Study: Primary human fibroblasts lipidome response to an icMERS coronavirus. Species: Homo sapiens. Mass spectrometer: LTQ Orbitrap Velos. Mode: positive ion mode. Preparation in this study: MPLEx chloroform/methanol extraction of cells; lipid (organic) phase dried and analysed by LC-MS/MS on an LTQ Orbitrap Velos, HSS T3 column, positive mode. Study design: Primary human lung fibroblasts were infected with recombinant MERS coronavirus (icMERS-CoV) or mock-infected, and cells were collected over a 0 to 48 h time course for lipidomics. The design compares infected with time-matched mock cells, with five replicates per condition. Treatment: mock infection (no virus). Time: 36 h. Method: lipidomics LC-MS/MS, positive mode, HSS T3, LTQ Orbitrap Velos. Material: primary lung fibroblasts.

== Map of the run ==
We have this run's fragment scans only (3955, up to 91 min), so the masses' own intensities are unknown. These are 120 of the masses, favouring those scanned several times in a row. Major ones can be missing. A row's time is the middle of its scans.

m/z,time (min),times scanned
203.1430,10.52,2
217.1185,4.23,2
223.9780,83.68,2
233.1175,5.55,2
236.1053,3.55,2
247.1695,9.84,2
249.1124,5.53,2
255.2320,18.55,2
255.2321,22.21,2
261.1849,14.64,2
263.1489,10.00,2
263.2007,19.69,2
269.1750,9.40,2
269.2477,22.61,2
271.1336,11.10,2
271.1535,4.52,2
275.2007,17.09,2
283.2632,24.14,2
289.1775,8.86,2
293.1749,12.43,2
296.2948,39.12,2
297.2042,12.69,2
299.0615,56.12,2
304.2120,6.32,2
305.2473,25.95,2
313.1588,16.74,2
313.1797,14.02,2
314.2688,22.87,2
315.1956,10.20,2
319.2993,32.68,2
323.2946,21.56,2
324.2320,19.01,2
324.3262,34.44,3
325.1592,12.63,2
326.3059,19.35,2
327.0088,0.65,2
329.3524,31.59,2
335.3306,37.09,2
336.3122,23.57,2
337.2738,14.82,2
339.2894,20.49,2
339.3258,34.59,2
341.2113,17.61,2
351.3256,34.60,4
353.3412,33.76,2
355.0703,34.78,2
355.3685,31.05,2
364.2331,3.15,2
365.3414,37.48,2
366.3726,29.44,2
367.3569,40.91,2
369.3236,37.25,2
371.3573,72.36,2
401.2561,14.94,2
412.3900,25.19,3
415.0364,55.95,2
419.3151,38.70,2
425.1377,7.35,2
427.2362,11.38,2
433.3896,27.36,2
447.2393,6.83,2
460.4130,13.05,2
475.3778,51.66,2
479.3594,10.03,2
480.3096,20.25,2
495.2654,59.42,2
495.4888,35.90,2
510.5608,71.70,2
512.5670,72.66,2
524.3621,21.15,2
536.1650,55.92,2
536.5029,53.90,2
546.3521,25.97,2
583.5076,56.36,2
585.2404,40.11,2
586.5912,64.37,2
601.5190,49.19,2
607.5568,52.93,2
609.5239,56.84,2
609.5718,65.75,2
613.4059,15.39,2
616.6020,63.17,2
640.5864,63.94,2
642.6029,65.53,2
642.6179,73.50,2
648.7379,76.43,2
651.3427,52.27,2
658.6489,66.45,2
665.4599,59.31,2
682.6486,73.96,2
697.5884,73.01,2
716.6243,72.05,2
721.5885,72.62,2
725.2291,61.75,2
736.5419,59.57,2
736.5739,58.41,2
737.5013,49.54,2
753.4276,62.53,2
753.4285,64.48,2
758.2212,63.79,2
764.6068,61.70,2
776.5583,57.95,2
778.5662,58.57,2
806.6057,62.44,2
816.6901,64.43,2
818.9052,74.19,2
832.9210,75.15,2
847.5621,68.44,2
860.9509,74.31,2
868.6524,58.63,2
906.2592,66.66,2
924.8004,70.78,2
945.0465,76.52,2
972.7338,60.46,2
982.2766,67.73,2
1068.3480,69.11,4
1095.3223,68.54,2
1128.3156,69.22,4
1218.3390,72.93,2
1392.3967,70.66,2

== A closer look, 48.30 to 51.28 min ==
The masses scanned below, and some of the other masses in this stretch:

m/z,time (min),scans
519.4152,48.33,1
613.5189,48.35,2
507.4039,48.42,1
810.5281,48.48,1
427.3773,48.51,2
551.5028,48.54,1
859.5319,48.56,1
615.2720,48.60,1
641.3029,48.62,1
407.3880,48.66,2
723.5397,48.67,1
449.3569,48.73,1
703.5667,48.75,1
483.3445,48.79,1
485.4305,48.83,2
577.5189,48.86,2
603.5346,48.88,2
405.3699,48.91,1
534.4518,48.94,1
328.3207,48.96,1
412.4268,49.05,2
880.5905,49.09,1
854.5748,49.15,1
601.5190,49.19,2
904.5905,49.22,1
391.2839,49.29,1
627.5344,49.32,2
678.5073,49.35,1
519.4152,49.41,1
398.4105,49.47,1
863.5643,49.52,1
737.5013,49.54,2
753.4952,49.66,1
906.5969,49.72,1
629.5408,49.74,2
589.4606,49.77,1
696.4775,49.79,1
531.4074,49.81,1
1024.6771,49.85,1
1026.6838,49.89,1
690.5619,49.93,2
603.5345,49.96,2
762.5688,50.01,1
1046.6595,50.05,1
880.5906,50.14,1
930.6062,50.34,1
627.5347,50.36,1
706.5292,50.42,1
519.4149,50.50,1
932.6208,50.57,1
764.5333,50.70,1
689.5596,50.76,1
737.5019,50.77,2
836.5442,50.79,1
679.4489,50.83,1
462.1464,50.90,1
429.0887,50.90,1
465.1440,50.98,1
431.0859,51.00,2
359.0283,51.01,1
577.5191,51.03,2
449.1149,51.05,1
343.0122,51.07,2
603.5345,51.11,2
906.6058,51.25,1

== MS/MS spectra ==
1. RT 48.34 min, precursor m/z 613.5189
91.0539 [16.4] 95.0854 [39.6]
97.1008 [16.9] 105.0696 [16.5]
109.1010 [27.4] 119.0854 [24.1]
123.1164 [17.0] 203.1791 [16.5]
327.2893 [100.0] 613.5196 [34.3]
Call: Best ion formula, uncertain: C40H69O4+.
Annotated peaks:
  91.0539 = C7H7+
  95.0854 = C7H11+
  97.1008 = C7H13+
  105.0696 = C8H9+
  109.1010 = C8H13+
  119.0854 = C9H11+
  123.1164 = C9H15+
  203.1791 = C15H23+
  327.2893 = C20H39O3+
  613.5196 = C40H69O4+ (precursor)

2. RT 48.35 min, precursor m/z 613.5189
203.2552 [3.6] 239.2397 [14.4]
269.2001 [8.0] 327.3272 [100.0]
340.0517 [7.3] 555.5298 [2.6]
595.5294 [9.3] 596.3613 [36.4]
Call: Best ion formula, uncertain: C40H69O4+.

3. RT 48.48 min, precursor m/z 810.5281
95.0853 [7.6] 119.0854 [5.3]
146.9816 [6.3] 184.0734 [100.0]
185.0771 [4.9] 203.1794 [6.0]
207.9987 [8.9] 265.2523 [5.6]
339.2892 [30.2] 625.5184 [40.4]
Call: Ion C44H77NO10P+, likely [M+H]+ of C44H76NO10P; structure open. Likely class: Glycerophospholipids.
Annotated peaks:
  95.0853 = C7H11+
  119.0854 = C9H11+
  184.0734 = C5H15NO4P+
  203.1794 = C15H23+
  265.2523 = C18H33O+
  339.2892 = C21H39O3+

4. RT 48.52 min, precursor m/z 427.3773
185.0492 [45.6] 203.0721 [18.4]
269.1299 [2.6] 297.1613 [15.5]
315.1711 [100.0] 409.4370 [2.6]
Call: Ion formula C26H51O4+; adduct and structure open. This scan alone may not settle the call. Some main peaks are unassigned, so the spectrum may be mixed.

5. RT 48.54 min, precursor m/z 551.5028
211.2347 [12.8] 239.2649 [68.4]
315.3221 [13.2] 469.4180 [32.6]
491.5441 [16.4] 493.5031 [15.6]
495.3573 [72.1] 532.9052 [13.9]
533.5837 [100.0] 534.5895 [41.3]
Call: Ion formula C35H67O4+; adduct and structure open. This scan alone may not settle the call.

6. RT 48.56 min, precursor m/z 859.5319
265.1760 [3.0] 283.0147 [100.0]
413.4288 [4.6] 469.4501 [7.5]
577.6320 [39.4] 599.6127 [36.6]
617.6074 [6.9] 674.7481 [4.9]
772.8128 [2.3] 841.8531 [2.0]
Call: Ion formula C43H81NaO13P+; adduct and structure open.

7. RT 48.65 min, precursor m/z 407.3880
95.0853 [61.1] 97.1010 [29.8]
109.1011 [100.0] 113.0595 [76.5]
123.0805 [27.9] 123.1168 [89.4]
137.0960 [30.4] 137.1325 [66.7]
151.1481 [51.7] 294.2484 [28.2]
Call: Ion formula C27H51O2+; adduct and structure open.
Annotated peaks:
  95.0853 = C7H11+
  97.1010 = C7H13+
  109.1011 = C8H13+
  113.0595 = C6H9O2+
  123.0805 = C8H11O+
  123.1168 = C9H15+
  137.0960 = C9H13O+
  137.1325 = C10H17+
  151.1481 = C11H19+

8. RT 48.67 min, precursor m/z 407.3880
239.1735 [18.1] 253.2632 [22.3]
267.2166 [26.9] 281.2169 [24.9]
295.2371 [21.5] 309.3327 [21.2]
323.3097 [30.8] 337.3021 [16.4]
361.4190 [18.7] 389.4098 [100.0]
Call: Ion formula C27H51O2+; adduct and structure open. This scan alone may not settle the call. Some main peaks are unassigned, so the spectrum may be mixed.

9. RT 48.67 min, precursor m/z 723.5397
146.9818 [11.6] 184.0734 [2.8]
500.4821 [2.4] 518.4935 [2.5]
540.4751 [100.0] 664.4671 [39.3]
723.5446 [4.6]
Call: Lipid SM 34:2;O2 (C39H77N2O6P, [M+Na]+); chains and positions are not fixed.
Annotated peaks:
  146.9818 = C2H5NaO4P+
  664.4671 = C36H68NNaO6P+
  723.5446 = C39H77N2NaO6P+ (precursor)

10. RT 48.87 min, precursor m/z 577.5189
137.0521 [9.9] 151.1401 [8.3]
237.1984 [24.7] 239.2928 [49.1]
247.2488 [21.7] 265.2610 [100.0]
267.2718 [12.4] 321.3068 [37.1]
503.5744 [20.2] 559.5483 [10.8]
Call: Best ion formula, uncertain: C37H69O4+.

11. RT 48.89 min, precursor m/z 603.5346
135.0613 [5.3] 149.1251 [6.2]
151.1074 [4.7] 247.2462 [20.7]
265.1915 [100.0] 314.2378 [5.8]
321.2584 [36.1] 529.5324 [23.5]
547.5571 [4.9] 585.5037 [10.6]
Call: Best ion formula, uncertain: C39H71O4+.

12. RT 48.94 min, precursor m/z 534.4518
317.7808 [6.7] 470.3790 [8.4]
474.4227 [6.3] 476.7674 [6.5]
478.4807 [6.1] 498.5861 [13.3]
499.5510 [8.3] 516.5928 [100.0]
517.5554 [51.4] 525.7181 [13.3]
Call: Best ion formula, uncertain: C33H60NO4+. This scan alone may not settle the call. Some main peaks are unassigned, so the spectrum may be mixed.

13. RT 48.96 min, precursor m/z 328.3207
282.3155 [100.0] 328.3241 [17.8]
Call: Best ion formula, uncertain: C20H42NO2+. This scan alone may not settle the call.
Annotated peaks:
  282.3155 = C19H40N+
  328.3241 = C20H42NO2+ (precursor)
Structure candidates for C20H41NO2 [M+H]+, most likely first:
  2-aminoicosanoic acid, CCCCCCCCCCCCCCCCCCC(N)C(=O)O 7%
  2-(decylamino)decanoic acid, CCCCCCCCCCNC(CCCCCCCC)C(=O)O 5%
  other 88%

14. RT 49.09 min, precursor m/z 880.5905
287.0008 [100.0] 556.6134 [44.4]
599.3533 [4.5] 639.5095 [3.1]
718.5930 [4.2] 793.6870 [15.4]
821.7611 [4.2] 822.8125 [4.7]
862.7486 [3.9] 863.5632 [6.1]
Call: Best ion formula, uncertain: C45H87NO13P+.
Annotated peaks:
  599.3533 = C28H56O11P+
  863.5632 = C45H84O13P+

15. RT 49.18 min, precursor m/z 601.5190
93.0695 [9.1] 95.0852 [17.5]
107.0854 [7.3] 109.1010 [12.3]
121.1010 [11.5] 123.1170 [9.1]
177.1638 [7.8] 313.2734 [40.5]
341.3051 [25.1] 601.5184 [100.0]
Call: Best ion formula, uncertain: C39H69O4+.
Annotated peaks:
  93.0695 = C7H9+
  95.0852 = C7H11+
  107.0854 = C8H11+
  109.1010 = C8H13+
  121.1010 = C9H13+
  123.1170 = C9H15+
  177.1638 = C13H21+
  313.2734 = C19H37O3+
  341.3051 = C21H41O3+
  601.5184 = C39H69O4+ (precursor)

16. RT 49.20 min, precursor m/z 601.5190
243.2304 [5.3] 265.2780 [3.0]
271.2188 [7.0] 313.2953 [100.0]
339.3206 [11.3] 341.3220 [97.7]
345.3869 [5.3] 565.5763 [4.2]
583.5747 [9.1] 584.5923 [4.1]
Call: Best ion formula, uncertain: C39H69O4+.

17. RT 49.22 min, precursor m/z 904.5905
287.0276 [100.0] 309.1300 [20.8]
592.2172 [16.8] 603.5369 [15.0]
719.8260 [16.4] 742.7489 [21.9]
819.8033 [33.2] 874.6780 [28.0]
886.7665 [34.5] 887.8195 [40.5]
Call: Best ion formula, uncertain: C47H87NO13P+.

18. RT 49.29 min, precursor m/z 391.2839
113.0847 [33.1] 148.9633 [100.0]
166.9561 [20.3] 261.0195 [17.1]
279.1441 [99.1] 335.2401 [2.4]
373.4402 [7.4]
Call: Best ion formula, uncertain: C24H39O4+. This scan alone may not settle the call. Some main peaks are unassigned, so the spectrum may be mixed.

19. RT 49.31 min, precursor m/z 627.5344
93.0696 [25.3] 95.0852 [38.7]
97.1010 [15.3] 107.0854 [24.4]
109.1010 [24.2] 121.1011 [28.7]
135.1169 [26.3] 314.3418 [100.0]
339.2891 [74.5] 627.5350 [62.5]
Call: Best ion formula, uncertain: C41H71O4+.
Annotated peaks:
  93.0696 = C7H9+
  95.0852 = C7H11+
  97.1010 = C7H13+
  107.0854 = C8H11+
  109.1010 = C8H13+
  121.1011 = C9H13+
  135.1169 = C10H15+
  339.2891 = C21H39O3+
  627.5350 = C41H71O4+ (precursor)

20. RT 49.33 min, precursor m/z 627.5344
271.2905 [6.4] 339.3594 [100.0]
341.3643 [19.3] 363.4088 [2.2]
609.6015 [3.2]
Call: Best ion formula, uncertain: C41H71O4+. This scan alone may not settle the call.

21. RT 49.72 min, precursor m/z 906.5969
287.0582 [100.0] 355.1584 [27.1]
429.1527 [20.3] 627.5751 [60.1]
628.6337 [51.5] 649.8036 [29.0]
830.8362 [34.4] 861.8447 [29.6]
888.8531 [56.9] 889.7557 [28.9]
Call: Best ion formula, uncertain: C47H87NO13P+. The selected precursor is its M+2 isotope peak.

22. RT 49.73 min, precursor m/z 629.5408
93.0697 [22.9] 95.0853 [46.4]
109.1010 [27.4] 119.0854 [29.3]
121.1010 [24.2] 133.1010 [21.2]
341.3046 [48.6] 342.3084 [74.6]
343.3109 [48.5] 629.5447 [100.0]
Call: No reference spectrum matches. Formula: undetermined. Fragments with one fitting formula: 133.1010 C10H13+, 121.1010 C9H13+, 119.0854 C9H11+, 109.1010 C8H13+, 95.0853 C7H11+, 93.0697 C7H9+.

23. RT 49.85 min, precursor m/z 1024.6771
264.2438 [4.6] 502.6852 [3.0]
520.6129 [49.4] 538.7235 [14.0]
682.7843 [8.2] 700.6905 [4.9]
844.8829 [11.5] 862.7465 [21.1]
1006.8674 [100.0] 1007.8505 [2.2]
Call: Best ion formula, uncertain: C52H98NO18+. This scan alone may not settle the call. Some main peaks are unassigned, so the spectrum may be mixed.

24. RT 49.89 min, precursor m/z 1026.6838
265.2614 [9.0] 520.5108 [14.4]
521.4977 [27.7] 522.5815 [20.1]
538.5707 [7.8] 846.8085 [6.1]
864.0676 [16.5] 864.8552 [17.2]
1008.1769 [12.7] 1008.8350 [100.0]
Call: Best ion formula, uncertain: C52H98NO18+. The selected precursor is its M+2 isotope peak.

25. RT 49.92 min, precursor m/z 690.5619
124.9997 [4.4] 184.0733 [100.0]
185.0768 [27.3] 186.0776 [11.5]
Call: Best ion formula, uncertain: C38H78N2O6P+. The selected precursor is its M+1 isotope peak.

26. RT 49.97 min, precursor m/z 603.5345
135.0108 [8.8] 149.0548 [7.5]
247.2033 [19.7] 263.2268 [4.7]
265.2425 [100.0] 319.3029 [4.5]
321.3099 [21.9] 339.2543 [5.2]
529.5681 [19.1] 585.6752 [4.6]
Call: Best ion formula, uncertain: C39H71O4+.

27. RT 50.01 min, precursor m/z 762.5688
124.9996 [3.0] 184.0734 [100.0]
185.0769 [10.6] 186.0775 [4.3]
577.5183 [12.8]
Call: A weak lead: PC 33:1;O, C41H80NO9P, [M+H]+.
Annotated peaks:
  184.0734 = C5H15NO4P+
  577.5183 = C37H69O4+

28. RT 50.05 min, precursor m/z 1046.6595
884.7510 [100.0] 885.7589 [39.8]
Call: Best ion formula, uncertain: C52H97NNaO18+. Another ion of the same compound would help confirm this.

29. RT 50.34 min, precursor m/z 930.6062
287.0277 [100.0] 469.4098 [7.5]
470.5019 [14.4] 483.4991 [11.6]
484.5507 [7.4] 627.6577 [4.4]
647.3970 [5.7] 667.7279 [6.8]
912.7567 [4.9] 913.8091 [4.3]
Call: Best ion formula, uncertain: C49H89NO13P+. This scan alone may not settle the call.
Annotated peaks:
  287.0277 = C10H9NO9+•

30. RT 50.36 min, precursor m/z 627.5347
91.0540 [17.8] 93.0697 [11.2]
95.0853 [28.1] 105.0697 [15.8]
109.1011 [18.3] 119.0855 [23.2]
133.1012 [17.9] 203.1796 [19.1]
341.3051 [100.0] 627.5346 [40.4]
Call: Best ion formula, uncertain: C41H71O4+.
Annotated peaks:
  91.0540 = C7H7+
  93.0697 = C7H9+
  95.0853 = C7H11+
  105.0697 = C8H9+
  109.1011 = C8H13+
  119.0855 = C9H11+
  133.1012 = C10H13+
  203.1796 = C15H23+
  341.3051 = C21H41O3+
  627.5346 = C41H71O4+ (precursor)

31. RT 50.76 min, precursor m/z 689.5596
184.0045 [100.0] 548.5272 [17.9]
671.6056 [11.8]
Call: Best ion formula, uncertain: C38H78N2O6P+. This scan alone may not settle the call.

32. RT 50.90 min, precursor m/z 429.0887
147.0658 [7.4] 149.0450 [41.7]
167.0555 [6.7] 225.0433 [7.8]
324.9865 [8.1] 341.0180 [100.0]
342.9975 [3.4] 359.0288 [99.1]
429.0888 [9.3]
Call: Reads as siloxane background ion.

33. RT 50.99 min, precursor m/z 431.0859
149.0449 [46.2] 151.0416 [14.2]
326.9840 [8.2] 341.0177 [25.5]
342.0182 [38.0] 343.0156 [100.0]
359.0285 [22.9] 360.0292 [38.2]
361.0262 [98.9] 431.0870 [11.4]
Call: Reads as metal adduct ion.

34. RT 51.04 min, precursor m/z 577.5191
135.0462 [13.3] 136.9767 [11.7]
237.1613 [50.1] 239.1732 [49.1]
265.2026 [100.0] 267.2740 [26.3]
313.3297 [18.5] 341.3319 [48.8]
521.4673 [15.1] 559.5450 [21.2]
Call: Ion formula C37H69O4+; adduct and structure open. This scan alone may not settle the call.

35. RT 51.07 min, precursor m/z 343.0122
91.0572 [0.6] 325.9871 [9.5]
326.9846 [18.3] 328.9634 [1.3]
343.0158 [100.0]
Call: Reads as inorganic or metal-containing ion.

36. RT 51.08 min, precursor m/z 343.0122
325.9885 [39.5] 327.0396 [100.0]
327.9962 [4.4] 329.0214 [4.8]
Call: Reads as inorganic or metal-containing ion. This scan alone may not settle the call.

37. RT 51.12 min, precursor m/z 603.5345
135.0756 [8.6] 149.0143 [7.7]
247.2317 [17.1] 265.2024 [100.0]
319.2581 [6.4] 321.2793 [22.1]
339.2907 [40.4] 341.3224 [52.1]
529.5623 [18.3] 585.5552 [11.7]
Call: Best ion formula, uncertain: C39H71O4+.

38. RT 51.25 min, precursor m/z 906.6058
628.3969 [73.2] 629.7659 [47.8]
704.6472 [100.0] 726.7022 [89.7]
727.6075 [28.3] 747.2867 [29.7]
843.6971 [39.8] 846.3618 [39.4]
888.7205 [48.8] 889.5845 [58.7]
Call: Best ion formula, uncertain: C47H89NO13P+.

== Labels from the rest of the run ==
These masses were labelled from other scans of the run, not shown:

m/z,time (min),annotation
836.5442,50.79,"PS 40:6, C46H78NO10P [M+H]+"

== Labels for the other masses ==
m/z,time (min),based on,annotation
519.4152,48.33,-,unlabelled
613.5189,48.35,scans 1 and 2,tentatively C40H69O4+
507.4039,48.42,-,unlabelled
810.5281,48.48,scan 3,probably C44H76NO10P [M+H]+
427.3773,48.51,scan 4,probably C26H51O4+ (the spectrum may be mixed)
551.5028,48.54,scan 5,probably C35H67O4+
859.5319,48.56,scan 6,probably C43H81NaO13P+
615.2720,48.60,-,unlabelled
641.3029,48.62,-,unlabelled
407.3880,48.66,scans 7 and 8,C27H51O2+
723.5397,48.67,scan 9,"SM 34:2;O2, C39H77N2O6P [M+Na]+"
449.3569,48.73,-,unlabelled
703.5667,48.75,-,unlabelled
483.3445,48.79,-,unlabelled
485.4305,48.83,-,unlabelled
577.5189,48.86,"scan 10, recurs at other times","tentatively C37H69O4+ (perhaps background, or a peak's tail)"
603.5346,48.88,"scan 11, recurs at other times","tentatively C39H71O4+ (perhaps background, or a peak's tail)"
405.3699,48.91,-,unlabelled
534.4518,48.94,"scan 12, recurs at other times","tentatively C33H60NO4+ (the spectrum may be mixed) (perhaps background, or a peak's tail)"
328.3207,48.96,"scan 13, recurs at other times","tentatively C20H42NO2+ (perhaps background, or a peak's tail)"
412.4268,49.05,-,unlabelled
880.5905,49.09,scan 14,tentatively C45H87NO13P+
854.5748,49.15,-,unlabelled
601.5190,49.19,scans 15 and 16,tentatively C39H69O4+
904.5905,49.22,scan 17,tentatively C47H87NO13P+
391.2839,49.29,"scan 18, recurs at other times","tentatively C24H39O4+ (the spectrum may be mixed) (perhaps background, or a peak's tail)"
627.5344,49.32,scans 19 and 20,tentatively C41H71O4+
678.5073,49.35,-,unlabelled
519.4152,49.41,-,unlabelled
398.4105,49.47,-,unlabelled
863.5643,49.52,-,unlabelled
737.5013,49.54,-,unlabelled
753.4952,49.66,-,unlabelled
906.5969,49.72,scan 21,perhaps an isotope peak of C47H87NO13P+
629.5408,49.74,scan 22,unlabelled
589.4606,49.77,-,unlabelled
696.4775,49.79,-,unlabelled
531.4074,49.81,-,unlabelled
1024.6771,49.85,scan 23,tentatively C52H98NO18+ (the spectrum may be mixed)
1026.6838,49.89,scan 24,perhaps an isotope peak of C52H98NO18+
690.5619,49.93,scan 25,perhaps an isotope peak of C38H78N2O6P+
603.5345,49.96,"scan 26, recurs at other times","tentatively C39H71O4+ (perhaps background, or a peak's tail)"
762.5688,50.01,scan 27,"tentatively PC 33:1;O, C41H80NO9P [M+H]+"
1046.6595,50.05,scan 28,tentatively C52H97NNaO18+
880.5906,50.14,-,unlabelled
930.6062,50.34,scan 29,tentatively C49H89NO13P+
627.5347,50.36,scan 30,tentatively C41H71O4+
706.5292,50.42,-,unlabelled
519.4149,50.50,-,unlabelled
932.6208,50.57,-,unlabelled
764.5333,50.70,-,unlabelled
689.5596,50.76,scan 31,tentatively C38H78N2O6P+
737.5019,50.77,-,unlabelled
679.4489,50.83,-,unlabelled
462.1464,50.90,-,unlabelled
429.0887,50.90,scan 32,probably a siloxane background ion
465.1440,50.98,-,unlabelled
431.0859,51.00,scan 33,probably a metal adduct ion
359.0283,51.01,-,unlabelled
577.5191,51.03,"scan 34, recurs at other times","probably C37H69O4+ (perhaps background, or a peak's tail)"
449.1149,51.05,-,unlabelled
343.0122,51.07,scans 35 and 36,probably an inorganic or metal-containing ion
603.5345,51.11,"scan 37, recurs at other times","tentatively C39H71O4+ (perhaps background, or a peak's tail)"
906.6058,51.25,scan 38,tentatively C47H89NO13P+